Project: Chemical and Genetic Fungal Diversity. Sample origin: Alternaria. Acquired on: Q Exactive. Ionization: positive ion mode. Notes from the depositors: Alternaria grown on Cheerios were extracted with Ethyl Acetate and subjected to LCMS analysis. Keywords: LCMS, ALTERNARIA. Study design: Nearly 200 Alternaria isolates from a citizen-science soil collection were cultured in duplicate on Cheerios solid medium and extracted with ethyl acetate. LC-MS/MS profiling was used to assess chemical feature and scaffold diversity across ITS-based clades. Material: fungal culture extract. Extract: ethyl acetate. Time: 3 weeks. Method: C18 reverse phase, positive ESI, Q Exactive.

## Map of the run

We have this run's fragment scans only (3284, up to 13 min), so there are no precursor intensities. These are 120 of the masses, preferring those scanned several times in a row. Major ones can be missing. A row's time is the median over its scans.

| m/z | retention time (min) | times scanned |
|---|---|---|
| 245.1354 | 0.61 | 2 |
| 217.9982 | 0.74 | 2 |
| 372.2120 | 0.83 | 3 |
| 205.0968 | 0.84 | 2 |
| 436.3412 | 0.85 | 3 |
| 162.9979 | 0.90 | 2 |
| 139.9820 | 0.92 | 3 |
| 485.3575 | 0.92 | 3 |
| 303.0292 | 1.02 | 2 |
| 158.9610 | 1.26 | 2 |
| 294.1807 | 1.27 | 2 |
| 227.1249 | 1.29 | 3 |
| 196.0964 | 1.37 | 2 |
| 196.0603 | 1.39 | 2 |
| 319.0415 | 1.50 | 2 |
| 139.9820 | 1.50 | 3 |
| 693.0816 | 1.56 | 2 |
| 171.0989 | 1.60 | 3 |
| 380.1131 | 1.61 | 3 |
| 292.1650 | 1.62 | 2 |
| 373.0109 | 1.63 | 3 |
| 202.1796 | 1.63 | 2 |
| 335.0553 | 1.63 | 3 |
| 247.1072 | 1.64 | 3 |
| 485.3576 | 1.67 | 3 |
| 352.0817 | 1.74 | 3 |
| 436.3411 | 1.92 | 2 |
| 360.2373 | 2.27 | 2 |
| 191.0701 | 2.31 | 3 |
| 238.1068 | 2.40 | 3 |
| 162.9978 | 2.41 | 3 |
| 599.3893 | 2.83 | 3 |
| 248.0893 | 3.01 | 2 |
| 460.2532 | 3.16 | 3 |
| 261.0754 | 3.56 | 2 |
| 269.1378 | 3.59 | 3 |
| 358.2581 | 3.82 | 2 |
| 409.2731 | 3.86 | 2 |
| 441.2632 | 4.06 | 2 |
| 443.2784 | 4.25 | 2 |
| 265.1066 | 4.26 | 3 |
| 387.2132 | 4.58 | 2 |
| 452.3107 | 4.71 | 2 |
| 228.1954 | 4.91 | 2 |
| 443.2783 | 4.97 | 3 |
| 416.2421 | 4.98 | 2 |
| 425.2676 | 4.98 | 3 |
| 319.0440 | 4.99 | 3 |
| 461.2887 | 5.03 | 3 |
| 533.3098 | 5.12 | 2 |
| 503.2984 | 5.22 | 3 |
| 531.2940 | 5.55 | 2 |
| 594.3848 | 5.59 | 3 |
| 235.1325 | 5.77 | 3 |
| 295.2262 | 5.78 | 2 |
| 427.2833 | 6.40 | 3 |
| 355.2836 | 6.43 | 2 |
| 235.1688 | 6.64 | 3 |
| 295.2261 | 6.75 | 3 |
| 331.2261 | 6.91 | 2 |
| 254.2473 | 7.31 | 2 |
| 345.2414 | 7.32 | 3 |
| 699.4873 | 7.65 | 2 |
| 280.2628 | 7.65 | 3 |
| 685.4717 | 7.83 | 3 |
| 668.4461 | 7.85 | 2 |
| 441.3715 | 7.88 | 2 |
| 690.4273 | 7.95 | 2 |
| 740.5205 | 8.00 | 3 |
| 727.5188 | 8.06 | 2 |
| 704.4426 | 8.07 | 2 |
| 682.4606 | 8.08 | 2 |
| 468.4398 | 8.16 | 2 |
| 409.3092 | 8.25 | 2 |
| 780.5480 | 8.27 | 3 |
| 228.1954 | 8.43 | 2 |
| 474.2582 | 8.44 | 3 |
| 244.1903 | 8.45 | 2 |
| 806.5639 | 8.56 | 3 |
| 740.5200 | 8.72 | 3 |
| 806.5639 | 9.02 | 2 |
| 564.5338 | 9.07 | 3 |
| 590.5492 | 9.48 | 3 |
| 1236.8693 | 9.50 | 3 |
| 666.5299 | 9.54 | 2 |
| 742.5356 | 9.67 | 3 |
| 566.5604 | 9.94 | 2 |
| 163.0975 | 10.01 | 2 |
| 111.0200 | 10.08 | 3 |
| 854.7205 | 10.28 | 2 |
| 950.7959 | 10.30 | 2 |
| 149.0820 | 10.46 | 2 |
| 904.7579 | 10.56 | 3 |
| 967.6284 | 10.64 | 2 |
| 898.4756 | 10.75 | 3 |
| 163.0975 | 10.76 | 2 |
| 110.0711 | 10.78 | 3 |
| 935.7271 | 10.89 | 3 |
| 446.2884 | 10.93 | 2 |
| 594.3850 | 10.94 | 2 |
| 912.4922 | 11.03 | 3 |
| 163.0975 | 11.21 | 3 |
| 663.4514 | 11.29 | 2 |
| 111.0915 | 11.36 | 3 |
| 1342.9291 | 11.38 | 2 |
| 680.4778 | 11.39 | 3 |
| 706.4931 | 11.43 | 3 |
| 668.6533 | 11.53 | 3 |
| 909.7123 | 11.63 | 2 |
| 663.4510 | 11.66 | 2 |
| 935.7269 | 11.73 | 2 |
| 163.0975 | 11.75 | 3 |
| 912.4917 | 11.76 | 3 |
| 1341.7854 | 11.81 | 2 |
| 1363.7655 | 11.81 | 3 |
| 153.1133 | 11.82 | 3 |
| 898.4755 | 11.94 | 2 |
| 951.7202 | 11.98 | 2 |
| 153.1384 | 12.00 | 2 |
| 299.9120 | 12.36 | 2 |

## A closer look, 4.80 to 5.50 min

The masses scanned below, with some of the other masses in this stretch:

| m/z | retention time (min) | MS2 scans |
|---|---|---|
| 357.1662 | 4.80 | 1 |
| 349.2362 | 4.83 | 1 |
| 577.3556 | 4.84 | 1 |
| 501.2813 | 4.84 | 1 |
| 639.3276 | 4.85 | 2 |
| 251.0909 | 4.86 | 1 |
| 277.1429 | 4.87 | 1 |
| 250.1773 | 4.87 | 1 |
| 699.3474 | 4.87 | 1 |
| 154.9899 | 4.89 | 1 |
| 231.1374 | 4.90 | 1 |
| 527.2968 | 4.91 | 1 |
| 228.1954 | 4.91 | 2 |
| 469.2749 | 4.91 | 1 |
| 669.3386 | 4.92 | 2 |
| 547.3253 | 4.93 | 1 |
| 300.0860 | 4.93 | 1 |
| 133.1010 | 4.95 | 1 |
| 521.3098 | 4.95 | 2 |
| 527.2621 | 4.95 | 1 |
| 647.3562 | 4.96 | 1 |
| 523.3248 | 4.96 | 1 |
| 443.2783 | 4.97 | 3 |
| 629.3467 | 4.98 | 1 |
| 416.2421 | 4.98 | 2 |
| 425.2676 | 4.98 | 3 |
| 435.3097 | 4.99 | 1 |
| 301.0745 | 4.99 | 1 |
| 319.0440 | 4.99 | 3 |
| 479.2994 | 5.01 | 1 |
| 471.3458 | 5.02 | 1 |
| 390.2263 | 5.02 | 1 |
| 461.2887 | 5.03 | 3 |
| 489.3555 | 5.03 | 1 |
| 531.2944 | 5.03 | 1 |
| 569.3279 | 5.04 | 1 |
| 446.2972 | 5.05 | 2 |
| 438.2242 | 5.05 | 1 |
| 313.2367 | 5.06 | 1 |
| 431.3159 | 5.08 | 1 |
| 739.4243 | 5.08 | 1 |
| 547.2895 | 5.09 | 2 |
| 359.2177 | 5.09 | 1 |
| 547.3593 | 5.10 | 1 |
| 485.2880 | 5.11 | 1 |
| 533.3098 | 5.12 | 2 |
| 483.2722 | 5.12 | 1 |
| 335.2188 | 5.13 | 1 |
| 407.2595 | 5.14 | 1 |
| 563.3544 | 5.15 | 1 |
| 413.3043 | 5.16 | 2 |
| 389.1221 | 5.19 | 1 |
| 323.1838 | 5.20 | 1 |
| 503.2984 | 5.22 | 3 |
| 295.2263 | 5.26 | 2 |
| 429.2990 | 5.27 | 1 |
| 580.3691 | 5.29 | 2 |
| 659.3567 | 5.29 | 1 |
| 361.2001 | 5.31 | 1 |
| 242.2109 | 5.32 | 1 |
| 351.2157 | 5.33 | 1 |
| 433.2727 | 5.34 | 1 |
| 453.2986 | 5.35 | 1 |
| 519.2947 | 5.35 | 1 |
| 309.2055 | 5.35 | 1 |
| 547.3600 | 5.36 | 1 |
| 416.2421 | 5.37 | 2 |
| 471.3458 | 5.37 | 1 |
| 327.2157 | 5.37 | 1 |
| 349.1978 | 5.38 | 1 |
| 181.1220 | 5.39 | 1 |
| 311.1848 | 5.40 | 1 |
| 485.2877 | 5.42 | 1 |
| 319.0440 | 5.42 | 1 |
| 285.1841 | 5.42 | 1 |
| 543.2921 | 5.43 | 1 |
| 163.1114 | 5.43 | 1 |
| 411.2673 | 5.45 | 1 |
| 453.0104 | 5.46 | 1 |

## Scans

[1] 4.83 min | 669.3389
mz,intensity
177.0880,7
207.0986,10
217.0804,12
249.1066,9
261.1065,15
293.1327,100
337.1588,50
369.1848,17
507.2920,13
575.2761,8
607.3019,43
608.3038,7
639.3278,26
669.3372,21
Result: Ion formula probably C24H46N12NaO9+.
Chance of each structure for C24H46N12O9 [M+Na]+: 0.18 COCN(COC)c1nc(NCOCNc2nc(N(COC)COC)nc(N(COC)COC)n2)nc(N(COC)COC)n1; 0.82 none of these
Peak assignments: 217.0804 C7H10N6NaO+; 249.1066 C8H14N6NaO2+; 261.1065 C9H14N6NaO2+; 607.3019 C22H40N12NaO7+ loss of C2H6O2; 639.3278 C23H44N12NaO8+ loss of CH2O; 669.3372 C24H46N12NaO9+ precursor

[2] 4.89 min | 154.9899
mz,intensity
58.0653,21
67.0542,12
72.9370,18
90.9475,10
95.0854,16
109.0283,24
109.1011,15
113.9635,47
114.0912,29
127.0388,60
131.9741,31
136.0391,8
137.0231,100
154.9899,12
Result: Likely iron adduct ion: FeC4H7N2O+. A better scan would help confirm this.

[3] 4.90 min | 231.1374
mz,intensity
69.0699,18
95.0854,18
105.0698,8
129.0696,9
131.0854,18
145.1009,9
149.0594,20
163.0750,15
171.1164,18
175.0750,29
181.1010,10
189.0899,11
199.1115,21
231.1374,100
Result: Ion formula C15H19O2+; adduct and structure open.
Peak assignments: 69.0699 C5H9+ loss of C10H10O2; 95.0854 C7H11+ loss of C8H8O2; 105.0698 C8H9+ loss of C7H10O2; 129.0696 C10H9+ loss of C5H10O2; 131.0854 C10H11+ loss of C5H8O2; 145.1009 C11H13+ loss of C4H6O2; 149.0594 C9H9O2+ loss of C6H10; 163.0750 C10H11O2+ loss of C5H8; 171.1164 C13H15+ loss of C2H4O2; 175.0750 C11H11O2+ loss of C4H8; 181.1010 C14H13+; 189.0899 C12H13O2+ loss of C3H6; 199.1115 C14H15O+ loss of CH4O; 231.1374 C15H19O2+ precursor

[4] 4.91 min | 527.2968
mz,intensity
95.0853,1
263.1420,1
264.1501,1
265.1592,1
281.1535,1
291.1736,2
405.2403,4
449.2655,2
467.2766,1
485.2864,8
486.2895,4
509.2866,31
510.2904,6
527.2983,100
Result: Likely formula C29H44O7 ([M+Na]+, ion C29H44NaO7+).
Peak assignments: 263.1420 C19H19O+; 449.2655 C27H38NaO4+ loss of C2H6O3; 485.2864 C27H42NaO6+ loss of C2H2O; 509.2866 C29H42NaO6+ loss of H2O; 527.2983 C29H44NaO7+ precursor

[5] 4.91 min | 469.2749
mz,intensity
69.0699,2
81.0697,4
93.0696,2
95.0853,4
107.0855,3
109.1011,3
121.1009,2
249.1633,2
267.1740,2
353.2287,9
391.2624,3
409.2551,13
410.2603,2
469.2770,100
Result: Ion formula probably C23H42NaO8+.
Peak assignments: 69.0699 C5H9+; 81.0697 C6H9+; 93.0696 C7H9+; 95.0853 C7H11+; 107.0855 C8H11+; 109.1011 C8H13+; 121.1009 C9H13+; 249.1633 C19H21+; 353.2287 C18H34NaO5+ loss of C5H8O3; 409.2551 C21H38NaO6+ loss of C2H4O2; 469.2770 C23H42NaO8+ precursor

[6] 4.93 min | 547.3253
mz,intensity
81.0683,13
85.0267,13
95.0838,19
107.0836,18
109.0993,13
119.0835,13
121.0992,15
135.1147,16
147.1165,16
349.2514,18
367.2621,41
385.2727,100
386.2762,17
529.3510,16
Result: Ion formula probably C31H47O8+. A better scan would help confirm this.
Peak assignments: 147.1165 C11H15+; 349.2514 C25H33O+ loss of C6H14O7; 367.2621 C25H35O2+ loss of C6H12O6; 385.2727 C25H37O3+ loss of C6H10O5

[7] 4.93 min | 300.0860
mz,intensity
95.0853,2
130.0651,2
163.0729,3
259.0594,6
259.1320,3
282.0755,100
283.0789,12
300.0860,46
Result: Ion formula C16H14NO5+; adduct and structure open.
Peak assignments: 259.0594 C14H11O5+ loss of C2H3N; 282.0755 C16H12NO4+ loss of H2O; 300.0860 C16H14NO5+ precursor

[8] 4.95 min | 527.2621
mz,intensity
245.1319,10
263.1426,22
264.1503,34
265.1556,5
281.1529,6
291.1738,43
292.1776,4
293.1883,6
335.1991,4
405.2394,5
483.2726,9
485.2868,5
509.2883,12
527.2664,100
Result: Neutral losses: CO2 to 483.2726.

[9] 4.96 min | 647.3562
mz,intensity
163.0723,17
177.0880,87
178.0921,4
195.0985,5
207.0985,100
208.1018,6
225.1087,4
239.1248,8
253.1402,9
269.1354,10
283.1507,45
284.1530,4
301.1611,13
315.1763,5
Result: Ion formula probably C24H47N12O9+.
Chance of each structure for C24H46N12O9 [M+H]+: 0.33 COCN(COC)c1nc(NCOCNc2nc(N(COC)COC)nc(N(COC)COC)n2)nc(N(COC)COC)n1; 0.67 none of these
Peak assignments: 163.0723 C6H7N6+; 177.0880 C7H9N6+; 195.0985 C7H11N6O+; 207.0985 C8H11N6O+; 239.1248 C9H15N6O2+; 253.1402 C10H17N6O2+; 269.1354 C10H17N6O3+; 283.1507 C11H19N6O3+; 301.1611 C11H21N6O4+

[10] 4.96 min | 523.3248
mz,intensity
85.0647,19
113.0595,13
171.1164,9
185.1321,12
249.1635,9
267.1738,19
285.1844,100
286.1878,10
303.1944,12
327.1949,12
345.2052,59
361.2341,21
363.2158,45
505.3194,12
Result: Likely formula C29H46O8 ([M+H]+, ion C29H47O8+).
Peak assignments: 85.0647 C5H9O+; 113.0595 C6H9O2+; 171.1164 C13H15+; 185.1321 C14H17+; 249.1635 C19H21+; 267.1738 C19H23O+; 285.1844 C19H25O2+; 303.1944 C19H27O3+; 345.2052 C21H29O4+ loss of C8H18O4; 363.2158 C21H31O5+ loss of C8H16O3

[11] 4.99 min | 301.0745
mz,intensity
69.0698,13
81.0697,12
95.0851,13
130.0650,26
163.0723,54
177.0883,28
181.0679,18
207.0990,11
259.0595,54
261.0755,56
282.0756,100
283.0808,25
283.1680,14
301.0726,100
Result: Small ions: 130.0650 C9H8N+, 95.0851 C7H11+, 81.0697 C6H9+, 69.0698 C5H9+.

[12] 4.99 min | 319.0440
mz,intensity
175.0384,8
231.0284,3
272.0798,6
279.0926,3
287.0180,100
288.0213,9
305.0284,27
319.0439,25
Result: Tentatively Lateropyrone, COC(=O)c1oc(=O)c2c(O)c3c(=O)cc(C)oc3cc2c1O or a related isomer (C15H10O8, [M+H]+).
Chance of each structure for C15H10O8 [M+H]+: 0.43 Lateropyrone, COC(=O)c1oc(=O)c2c(O)c3c(=O)cc(C)oc3cc2c1O; 0.15 COC(=O)c1c(C)c2c(=O)cc(O)c3c(O)oc(O)c(c1=O)c32; 0.42 none of these
Peak assignments: 175.0384 C10H7O3+ loss of C5H4O5; 305.0284 C14H9O8+ loss of CH2; 319.0439 C15H11O8+ precursor

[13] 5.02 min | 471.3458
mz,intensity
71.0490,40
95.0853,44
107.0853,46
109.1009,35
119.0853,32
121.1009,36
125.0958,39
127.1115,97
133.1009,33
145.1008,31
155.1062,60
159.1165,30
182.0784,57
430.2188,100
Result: Likely formula C30H46O4 ([M+H]+, ion C30H47O4+).
Peak assignments: 71.0490 C4H7O+; 95.0853 C7H11+; 107.0853 C8H11+; 109.1009 C8H13+; 119.0853 C9H11+; 121.1009 C9H13+; 125.0958 C8H13O+; 127.1115 C8H15O+; 133.1009 C10H13+; 145.1008 C11H13+; 155.1062 C9H15O2+; 159.1165 C12H15+

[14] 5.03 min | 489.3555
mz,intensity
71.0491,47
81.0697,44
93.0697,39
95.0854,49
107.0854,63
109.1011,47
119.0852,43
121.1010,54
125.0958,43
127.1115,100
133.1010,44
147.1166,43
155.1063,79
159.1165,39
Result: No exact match. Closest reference: alisol A 24-acetate, CC(=O)OC(C(O)CC(C)C1=C2CC(O)C3C4(C)CCC(=O)C(C)(C)C4CCC3(C)C2(C)CC1)C(C)(C)O ([M+H-H2O]+ 515.3731), shifted by -26.0157 (-C2H2). 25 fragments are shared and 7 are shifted. That gives C30H49O5+. Treat the relationship as a lead only.
Peak assignments: 71.0491 C4H7O+; 81.0697 C6H9+; 93.0697 C7H9+; 95.0854 C7H11+; 107.0854 C8H11+; 109.1011 C8H13+; 119.0852 C9H11+; 121.1010 C9H13+; 125.0958 C8H13O+; 133.1010 C10H13+; 147.1166 C11H15+; 159.1165 C12H15+

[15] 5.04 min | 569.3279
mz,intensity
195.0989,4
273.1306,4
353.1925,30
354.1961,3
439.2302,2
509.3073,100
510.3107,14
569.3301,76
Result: Likely formula C28H50O10 ([M+Na]+, ion C28H50NaO10+).
Chance of each structure for C28H50O10 [M+Na]+: 0.18 Cosmosporaside H, CC(=O)OC(CC(O)C(C)(O)CCC=C(C)C)C(C)=CCOC(C(O)CO)C(O)C(CO)OCC=C(C)C; 0.82 none of these
Peak assignments: 353.1925 C17H30NaO6+; 509.3073 C26H46NaO8+ loss of C2H4O2; 569.3301 C28H50NaO10+ precursor

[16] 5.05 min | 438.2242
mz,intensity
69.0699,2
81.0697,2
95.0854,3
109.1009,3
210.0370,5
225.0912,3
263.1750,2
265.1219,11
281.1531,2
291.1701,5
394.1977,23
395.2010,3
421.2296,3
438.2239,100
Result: Likely formula C24H33NO5 ([M+Na]+, ion C24H33NNaO5+).
Peak assignments: 69.0699 C5H9+; 81.0697 C6H9+; 95.0854 C7H11+; 109.1009 C8H13+; 210.0370 C7H9NNaO5+; 225.0912 C15H13O2+; 265.1219 C18H17O2+; 281.1531 C19H21O2+ loss of C5H12NNaO3; 394.1977 C22H29NNaO4+ loss of C2H4O; 438.2239 C24H33NNaO5+ precursor

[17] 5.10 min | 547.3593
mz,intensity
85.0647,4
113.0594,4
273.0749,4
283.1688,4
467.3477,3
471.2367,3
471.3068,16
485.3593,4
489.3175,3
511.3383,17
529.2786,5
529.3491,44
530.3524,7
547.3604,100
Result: Likely formula C30H52O7 ([M+Na]+, ion C30H52NaO7+).
Peak assignments: 85.0647 C5H9O+; 113.0594 C6H9O2+; 283.1688 C19H23O2+; 467.3477 C29H48NaO3+ loss of CH4O4; 471.3068 C27H44NaO5+ loss of C3H8O2; 485.3593 C29H50NaO4+ loss of CH2O3; 489.3175 C27H46NaO6+ loss of C3H6O; 529.3491 C30H50NaO6+ loss of H2O; 547.3604 C30H52NaO7+ precursor

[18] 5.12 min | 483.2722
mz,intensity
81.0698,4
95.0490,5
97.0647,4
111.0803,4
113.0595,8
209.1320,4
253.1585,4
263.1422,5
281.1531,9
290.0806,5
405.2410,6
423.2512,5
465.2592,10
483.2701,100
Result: Neutral losses: C2H4O2 to 423.2512. Small ions: 113.0595 C6H9O2+, 111.0803 C7H11O+, 97.0647 C6H9O+, 95.0490 C6H7O+, 81.0698 C6H9+.

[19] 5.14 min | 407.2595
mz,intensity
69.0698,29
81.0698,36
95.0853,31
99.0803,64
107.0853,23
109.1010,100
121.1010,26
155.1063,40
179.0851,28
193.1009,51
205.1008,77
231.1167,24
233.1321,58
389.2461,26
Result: Tentative formulas, best first: C24H39O3S+, score 0.08. Small ions: 155.1063 C9H15O2+, 121.1010 C9H13+, 109.1010 C8H13+, 107.0853 C8H11+, 99.0803 C6H11O+, 95.0853 C7H11+, 81.0698 C6H9+, 69.0698 C5H9+.

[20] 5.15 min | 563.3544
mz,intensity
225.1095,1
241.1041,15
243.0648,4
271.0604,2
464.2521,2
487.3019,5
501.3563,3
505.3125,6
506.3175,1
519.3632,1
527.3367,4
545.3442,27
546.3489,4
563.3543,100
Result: Likely formula C30H52O8 ([M+Na]+, ion C30H52NaO8+).
Peak assignments: 225.1095 C10H18NaO4+; 241.1041 C10H18NaO5+; 243.0648 C14H11O4+; 487.3019 C27H44NaO6+ loss of C3H8O2; 505.3125 C27H46NaO7+ loss of C3H6O; 519.3632 C29H52NaO6+ loss of CO2; 545.3442 C30H50NaO7+ loss of H2O; 563.3543 C30H52NaO8+ precursor

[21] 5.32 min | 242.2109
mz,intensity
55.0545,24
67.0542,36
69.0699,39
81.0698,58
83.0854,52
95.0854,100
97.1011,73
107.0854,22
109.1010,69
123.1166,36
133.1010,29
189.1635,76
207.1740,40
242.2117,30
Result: Ion formula C14H28NO2+; adduct and structure open.
Peak assignments: 55.0545 C4H7+ loss of C10H21NO2; 67.0542 C5H7+ loss of C9H21NO2; 69.0699 C5H9+ loss of C9H19NO2; 81.0698 C6H9+ loss of C8H19NO2; 83.0854 C6H11+ loss of C8H17NO2; 95.0854 C7H11+ loss of C7H17NO2; 97.1011 C7H13+ loss of C7H15NO2; 107.0854 C8H11+; 109.1010 C8H13+ loss of C6H15NO2; 123.1166 C9H15+ loss of C5H13NO2; 133.1010 C10H13+; 189.1635 C14H21+ loss of 2 H2O + NH3; 207.1740 C14H23O+ loss of H2O + NH3; 242.2117 C14H28NO2+ precursor

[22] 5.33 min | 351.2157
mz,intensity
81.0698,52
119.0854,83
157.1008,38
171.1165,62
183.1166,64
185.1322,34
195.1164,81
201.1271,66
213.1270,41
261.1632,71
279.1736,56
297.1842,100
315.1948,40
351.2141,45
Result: Ion formula C20H31O5+; adduct and structure open.
Peak assignments: 81.0698 C6H9+; 119.0854 C9H11+; 157.1008 C12H13+ loss of C8H18O5; 171.1165 C13H15+ loss of C7H16O5; 183.1166 C14H15+; 185.1322 C14H17+ loss of C6H14O5; 201.1271 C14H17O+ loss of C6H14O4; 261.1632 C20H21+; 279.1736 C20H23O+; 297.1842 C20H25O2+ loss of 3 H2O; 315.1948 C20H27O3+ loss of 2 H2O; 351.2141 C20H31O5+ precursor

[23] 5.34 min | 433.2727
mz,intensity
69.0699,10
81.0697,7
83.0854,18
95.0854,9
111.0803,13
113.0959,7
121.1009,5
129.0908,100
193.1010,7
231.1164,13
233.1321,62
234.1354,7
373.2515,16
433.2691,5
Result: Ion formula probably C29H37O3+.
Peak assignments: 69.0699 C5H9+; 81.0697 C6H9+; 83.0854 C6H11+; 95.0854 C7H11+; 111.0803 C7H11O+; 113.0959 C7H13O+; 121.1009 C9H13+; 129.0908 C7H13O2+; 193.1010 C15H13+; 231.1164 C18H15+; 233.1321 C18H17+; 373.2515 C27H33O+ loss of C2H4O2; 433.2691 C29H37O3+ precursor

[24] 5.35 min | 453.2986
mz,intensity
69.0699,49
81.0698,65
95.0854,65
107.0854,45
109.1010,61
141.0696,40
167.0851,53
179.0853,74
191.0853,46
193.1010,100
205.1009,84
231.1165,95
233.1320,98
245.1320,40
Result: Ion formula probably C29H41O4+.
Peak assignments: 69.0699 C5H9+; 81.0698 C6H9+; 95.0854 C7H11+; 107.0854 C8H11+; 109.1010 C8H13+; 141.0696 C11H9+; 167.0851 C13H11+; 179.0853 C14H11+; 191.0853 C15H11+; 193.1010 C15H13+; 205.1009 C16H13+; 231.1165 C18H15+; 233.1320 C18H17+; 245.1320 C19H17+

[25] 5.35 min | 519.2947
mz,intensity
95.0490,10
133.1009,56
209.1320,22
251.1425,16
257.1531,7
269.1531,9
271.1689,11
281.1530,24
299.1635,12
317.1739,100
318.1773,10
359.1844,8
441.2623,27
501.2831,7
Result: Ion formula C29H43O8+; adduct and structure open.
Peak assignments: 95.0490 C6H7O+; 133.1009 C10H13+; 209.1320 C16H17+; 251.1425 C18H19O+; 257.1531 C17H21O2+; 269.1531 C18H21O2+; 271.1689 C18H23O2+; 281.1530 C19H21O2+; 299.1635 C19H23O3+; 317.1739 C19H25O4+; 359.1844 C21H27O5+ loss of C8H16O3; 441.2623 C27H37O5+ loss of C2H6O3; 501.2831 C29H41O7+ loss of H2O

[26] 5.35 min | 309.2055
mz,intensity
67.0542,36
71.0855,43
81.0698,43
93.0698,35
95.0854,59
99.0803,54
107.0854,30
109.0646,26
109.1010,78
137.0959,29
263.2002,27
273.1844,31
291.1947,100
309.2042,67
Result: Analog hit: FA 18:2;O3 | [M+H-2H2O]+ | delta +15.9949 | +O. (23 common, 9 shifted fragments) Ion formula C18H29O4+. The scaffold is a hypothesis.
Peak assignments: 67.0542 C5H7+; 81.0698 C6H9+; 93.0698 C7H9+; 95.0854 C7H11+; 99.0803 C6H11O+; 107.0854 C8H11+; 109.0646 C7H9O+; 109.1010 C8H13+; 137.0959 C9H13O+ loss of C9H16O3; 263.2002 C17H27O2+ loss of CH2O2; 273.1844 C18H25O2+ loss of 2 H2O; 291.1947 C18H27O3+ loss of H2O; 309.2042 C18H29O4+ precursor

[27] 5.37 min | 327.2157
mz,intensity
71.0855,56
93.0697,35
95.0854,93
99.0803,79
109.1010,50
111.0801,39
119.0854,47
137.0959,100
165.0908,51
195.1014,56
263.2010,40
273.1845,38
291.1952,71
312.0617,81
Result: Ion formula C18H31O5+; adduct and structure open.
Peak assignments: 71.0855 C5H11+; 93.0697 C7H9+; 95.0854 C7H11+; 99.0803 C6H11O+; 109.1010 C8H13+; 111.0801 C7H11O+; 119.0854 C9H11+; 137.0959 C9H13O+ loss of C9H18O4; 165.0908 C10H13O2+ loss of C8H18O3; 195.1014 C11H15O3+ loss of C7H16O2; 263.2010 C17H27O2+ loss of CH2O2 + H2O; 273.1845 C18H25O2+ loss of 3 H2O; 291.1952 C18H27O3+ loss of 2 H2O

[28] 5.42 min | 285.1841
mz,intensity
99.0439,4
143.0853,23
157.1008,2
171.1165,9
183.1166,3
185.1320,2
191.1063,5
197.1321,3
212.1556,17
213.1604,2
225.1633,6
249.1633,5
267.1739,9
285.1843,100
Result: Ion formula C19H25O2+; adduct and structure open.
Peak assignments: 99.0439 C5H7O2+ loss of C14H18; 143.0853 C11H11+ loss of C8H14O2; 157.1008 C12H13+ loss of C7H12O2; 171.1165 C13H15+ loss of C6H10O2; 183.1166 C14H15+ loss of C5H10O2; 185.1320 C14H17+ loss of C5H8O2; 191.1063 C12H15O2+ loss of C7H10; 197.1321 C15H17+ loss of C4H8O2; 212.1556 C16H20+•; 225.1633 C17H21+ loss of C2H4O2; 249.1633 C19H21+ loss of 2 H2O; 267.1739 C19H23O+ loss of H2O; 285.1843 C19H25O2+ precursor

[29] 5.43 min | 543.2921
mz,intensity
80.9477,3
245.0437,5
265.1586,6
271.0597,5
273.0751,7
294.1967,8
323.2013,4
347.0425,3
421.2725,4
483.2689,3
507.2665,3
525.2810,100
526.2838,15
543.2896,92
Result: Ion formula probably C29H44NaO8+. Another ion of the same compound would help confirm this.
Peak assignments: 245.0437 C13H9O5+; 265.1586 C19H21O+; 271.0597 C15H11O5+; 273.0751 C15H13O5+; 421.2725 C28H37O3+; 525.2810 C29H42NaO7+ loss of H2O; 543.2896 C29H44NaO8+ precursor

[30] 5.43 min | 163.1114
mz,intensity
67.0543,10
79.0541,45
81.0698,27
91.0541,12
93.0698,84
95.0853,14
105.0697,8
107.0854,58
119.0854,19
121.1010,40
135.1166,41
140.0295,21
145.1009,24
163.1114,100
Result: Ion formula C11H15O+; adduct and structure open.
Peak assignments: 67.0543 C5H7+ loss of C6H8O; 79.0541 C6H7+ loss of C5H8O; 81.0698 C6H9+ loss of C5H6O; 91.0541 C7H7+ loss of C4H8O; 93.0698 C7H9+ loss of C4H6O; 95.0853 C7H11+ loss of C4H4O; 105.0697 C8H9+ loss of C3H6O; 107.0854 C8H11+ loss of C3H4O; 119.0854 C9H11+ loss of C2H4O; 121.1010 C9H13+ loss of C2H2O; 135.1166 C10H15+ loss of CO; 145.1009 C11H13+ loss of H2O; 163.1114 C11H15O+ precursor

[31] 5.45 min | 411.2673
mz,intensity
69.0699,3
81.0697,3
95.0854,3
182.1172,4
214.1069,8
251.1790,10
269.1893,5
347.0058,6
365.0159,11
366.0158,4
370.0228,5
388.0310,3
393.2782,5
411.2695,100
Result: Small ions: 95.0854 C7H11+, 81.0697 C6H9+, 69.0699 C5H9+.

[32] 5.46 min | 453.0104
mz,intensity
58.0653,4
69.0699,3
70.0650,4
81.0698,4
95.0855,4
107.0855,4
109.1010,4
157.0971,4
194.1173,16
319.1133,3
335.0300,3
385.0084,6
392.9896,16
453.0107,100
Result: Neutral losses: C2H4O2 to 392.9896. Small ions: 157.0971 C7H13N2O2+, 109.1010 C8H13+, 107.0855 C8H11+, 95.0855 C7H11+, 81.0698 C6H9+, 70.0650 C4H8N+, 69.0699 C5H9+, 58.0653 C3H8N+.

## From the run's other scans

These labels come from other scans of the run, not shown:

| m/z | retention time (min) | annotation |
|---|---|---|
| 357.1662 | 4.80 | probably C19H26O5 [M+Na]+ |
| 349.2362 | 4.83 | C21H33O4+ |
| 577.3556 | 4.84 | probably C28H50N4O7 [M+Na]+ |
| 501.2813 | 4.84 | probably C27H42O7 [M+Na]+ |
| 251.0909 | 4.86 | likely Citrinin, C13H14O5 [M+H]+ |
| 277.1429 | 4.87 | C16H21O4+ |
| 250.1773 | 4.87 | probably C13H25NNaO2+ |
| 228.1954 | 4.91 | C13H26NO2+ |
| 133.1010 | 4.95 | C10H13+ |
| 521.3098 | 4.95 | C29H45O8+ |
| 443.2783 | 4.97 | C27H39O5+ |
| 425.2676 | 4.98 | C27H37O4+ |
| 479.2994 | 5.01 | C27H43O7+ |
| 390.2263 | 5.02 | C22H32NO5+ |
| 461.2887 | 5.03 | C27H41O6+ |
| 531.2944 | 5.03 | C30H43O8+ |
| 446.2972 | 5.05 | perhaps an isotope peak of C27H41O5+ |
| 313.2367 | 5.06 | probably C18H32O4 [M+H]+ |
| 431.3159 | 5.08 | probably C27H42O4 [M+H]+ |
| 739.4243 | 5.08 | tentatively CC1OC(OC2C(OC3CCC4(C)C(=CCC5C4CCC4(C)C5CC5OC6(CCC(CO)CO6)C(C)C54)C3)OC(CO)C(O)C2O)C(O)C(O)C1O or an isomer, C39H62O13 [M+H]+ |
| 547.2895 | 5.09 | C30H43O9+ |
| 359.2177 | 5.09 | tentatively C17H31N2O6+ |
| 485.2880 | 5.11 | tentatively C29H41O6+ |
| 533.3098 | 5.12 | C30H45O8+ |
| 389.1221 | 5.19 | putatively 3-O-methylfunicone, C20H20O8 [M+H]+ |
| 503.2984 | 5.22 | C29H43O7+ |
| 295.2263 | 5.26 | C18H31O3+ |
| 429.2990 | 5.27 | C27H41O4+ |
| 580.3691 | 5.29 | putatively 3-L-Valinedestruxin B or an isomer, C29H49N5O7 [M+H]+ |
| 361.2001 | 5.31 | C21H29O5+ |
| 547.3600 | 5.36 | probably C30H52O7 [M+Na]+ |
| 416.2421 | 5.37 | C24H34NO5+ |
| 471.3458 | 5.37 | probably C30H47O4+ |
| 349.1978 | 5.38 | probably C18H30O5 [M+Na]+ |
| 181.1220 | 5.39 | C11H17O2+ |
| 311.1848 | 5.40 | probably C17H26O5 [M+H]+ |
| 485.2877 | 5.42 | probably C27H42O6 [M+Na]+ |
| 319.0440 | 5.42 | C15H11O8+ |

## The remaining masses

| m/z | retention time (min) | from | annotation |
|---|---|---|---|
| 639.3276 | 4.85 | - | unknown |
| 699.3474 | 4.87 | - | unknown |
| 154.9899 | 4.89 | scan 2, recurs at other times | probably an iron adduct ion (perhaps background, or a peak's tail) |
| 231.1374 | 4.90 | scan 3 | C15H19O2+ |
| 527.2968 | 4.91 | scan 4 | probably C29H44O7 [M+Na]+ |
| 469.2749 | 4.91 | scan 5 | tentatively C23H42NaO8+ |
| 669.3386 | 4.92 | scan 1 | tentatively C24H46N12NaO9+ |
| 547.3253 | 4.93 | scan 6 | tentatively C31H47O8+ |
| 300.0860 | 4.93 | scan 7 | C16H14NO5+ |
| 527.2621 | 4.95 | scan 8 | unknown |
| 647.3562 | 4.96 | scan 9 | tentatively C24H47N12O9+ |
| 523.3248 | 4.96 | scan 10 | probably C29H46O8 [M+H]+ |
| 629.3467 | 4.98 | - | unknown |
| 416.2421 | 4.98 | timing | probably [M+H]+ of the molecule that gives 438.2242 (C24H33NO5) |
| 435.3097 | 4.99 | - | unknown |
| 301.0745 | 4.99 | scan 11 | unknown |
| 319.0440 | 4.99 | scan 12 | tentatively Lateropyrone or an isomer, C15H10O8 [M+H]+ |
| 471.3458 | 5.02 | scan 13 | probably C30H46O4 [M+H]+ |
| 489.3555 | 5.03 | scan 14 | C30H49O5+ |
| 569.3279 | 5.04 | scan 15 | probably C28H50O10 [M+Na]+ |
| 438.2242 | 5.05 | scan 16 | probably C24H33NO5 [M+Na]+ |
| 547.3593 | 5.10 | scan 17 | probably C30H52O7 [M+Na]+ |
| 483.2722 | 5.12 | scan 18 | unknown |
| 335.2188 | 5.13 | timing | probably [M+Na]+ of the molecule that gives 313.2367 (C18H32O4) |
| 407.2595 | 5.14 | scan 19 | unknown |
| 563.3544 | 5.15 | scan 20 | probably C30H52O8 [M+Na]+ |
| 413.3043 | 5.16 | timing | probably [M+H-H2O]+ of the molecule that gives 431.3159 (C27H42O4) |
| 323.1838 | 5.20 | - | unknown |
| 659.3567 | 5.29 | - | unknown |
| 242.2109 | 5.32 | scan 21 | C14H28NO2+ |
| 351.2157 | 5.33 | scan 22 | C20H31O5+ |
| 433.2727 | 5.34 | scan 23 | tentatively C29H37O3+ |
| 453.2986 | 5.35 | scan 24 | tentatively C29H41O4+ |
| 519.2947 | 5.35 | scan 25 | C29H43O8+ |
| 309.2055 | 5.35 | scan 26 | C18H29O4+ |
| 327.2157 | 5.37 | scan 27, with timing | probably [M+H]+ of the molecule that gives 349.1978 (C18H30O5) |
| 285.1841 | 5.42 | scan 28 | C19H25O2+ |
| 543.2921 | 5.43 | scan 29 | tentatively C29H44NaO8+ |
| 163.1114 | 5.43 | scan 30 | C11H15O+ |
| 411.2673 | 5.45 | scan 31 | unknown |
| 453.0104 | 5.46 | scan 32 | unknown |

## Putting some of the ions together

- At 5.05 min, 2 masses probably come from one molecule, C24H33NO5: 438.2242 [M+Na]+ and 416.2421 [M+H]+.
- At 5.06 min, 2 masses probably come from one molecule, C18H32O4: 313.2367 [M+H]+ and 335.2188 [M+Na]+.
- At 5.08 min, 2 masses probably come from one molecule, C27H42O4: 431.3159 [M+H]+ and 413.3043 [M+H-H2O]+.
- At 5.38 min, 2 masses probably come from one molecule, C18H30O5: 349.1978 [M+Na]+ and 327.2157 [M+H]+.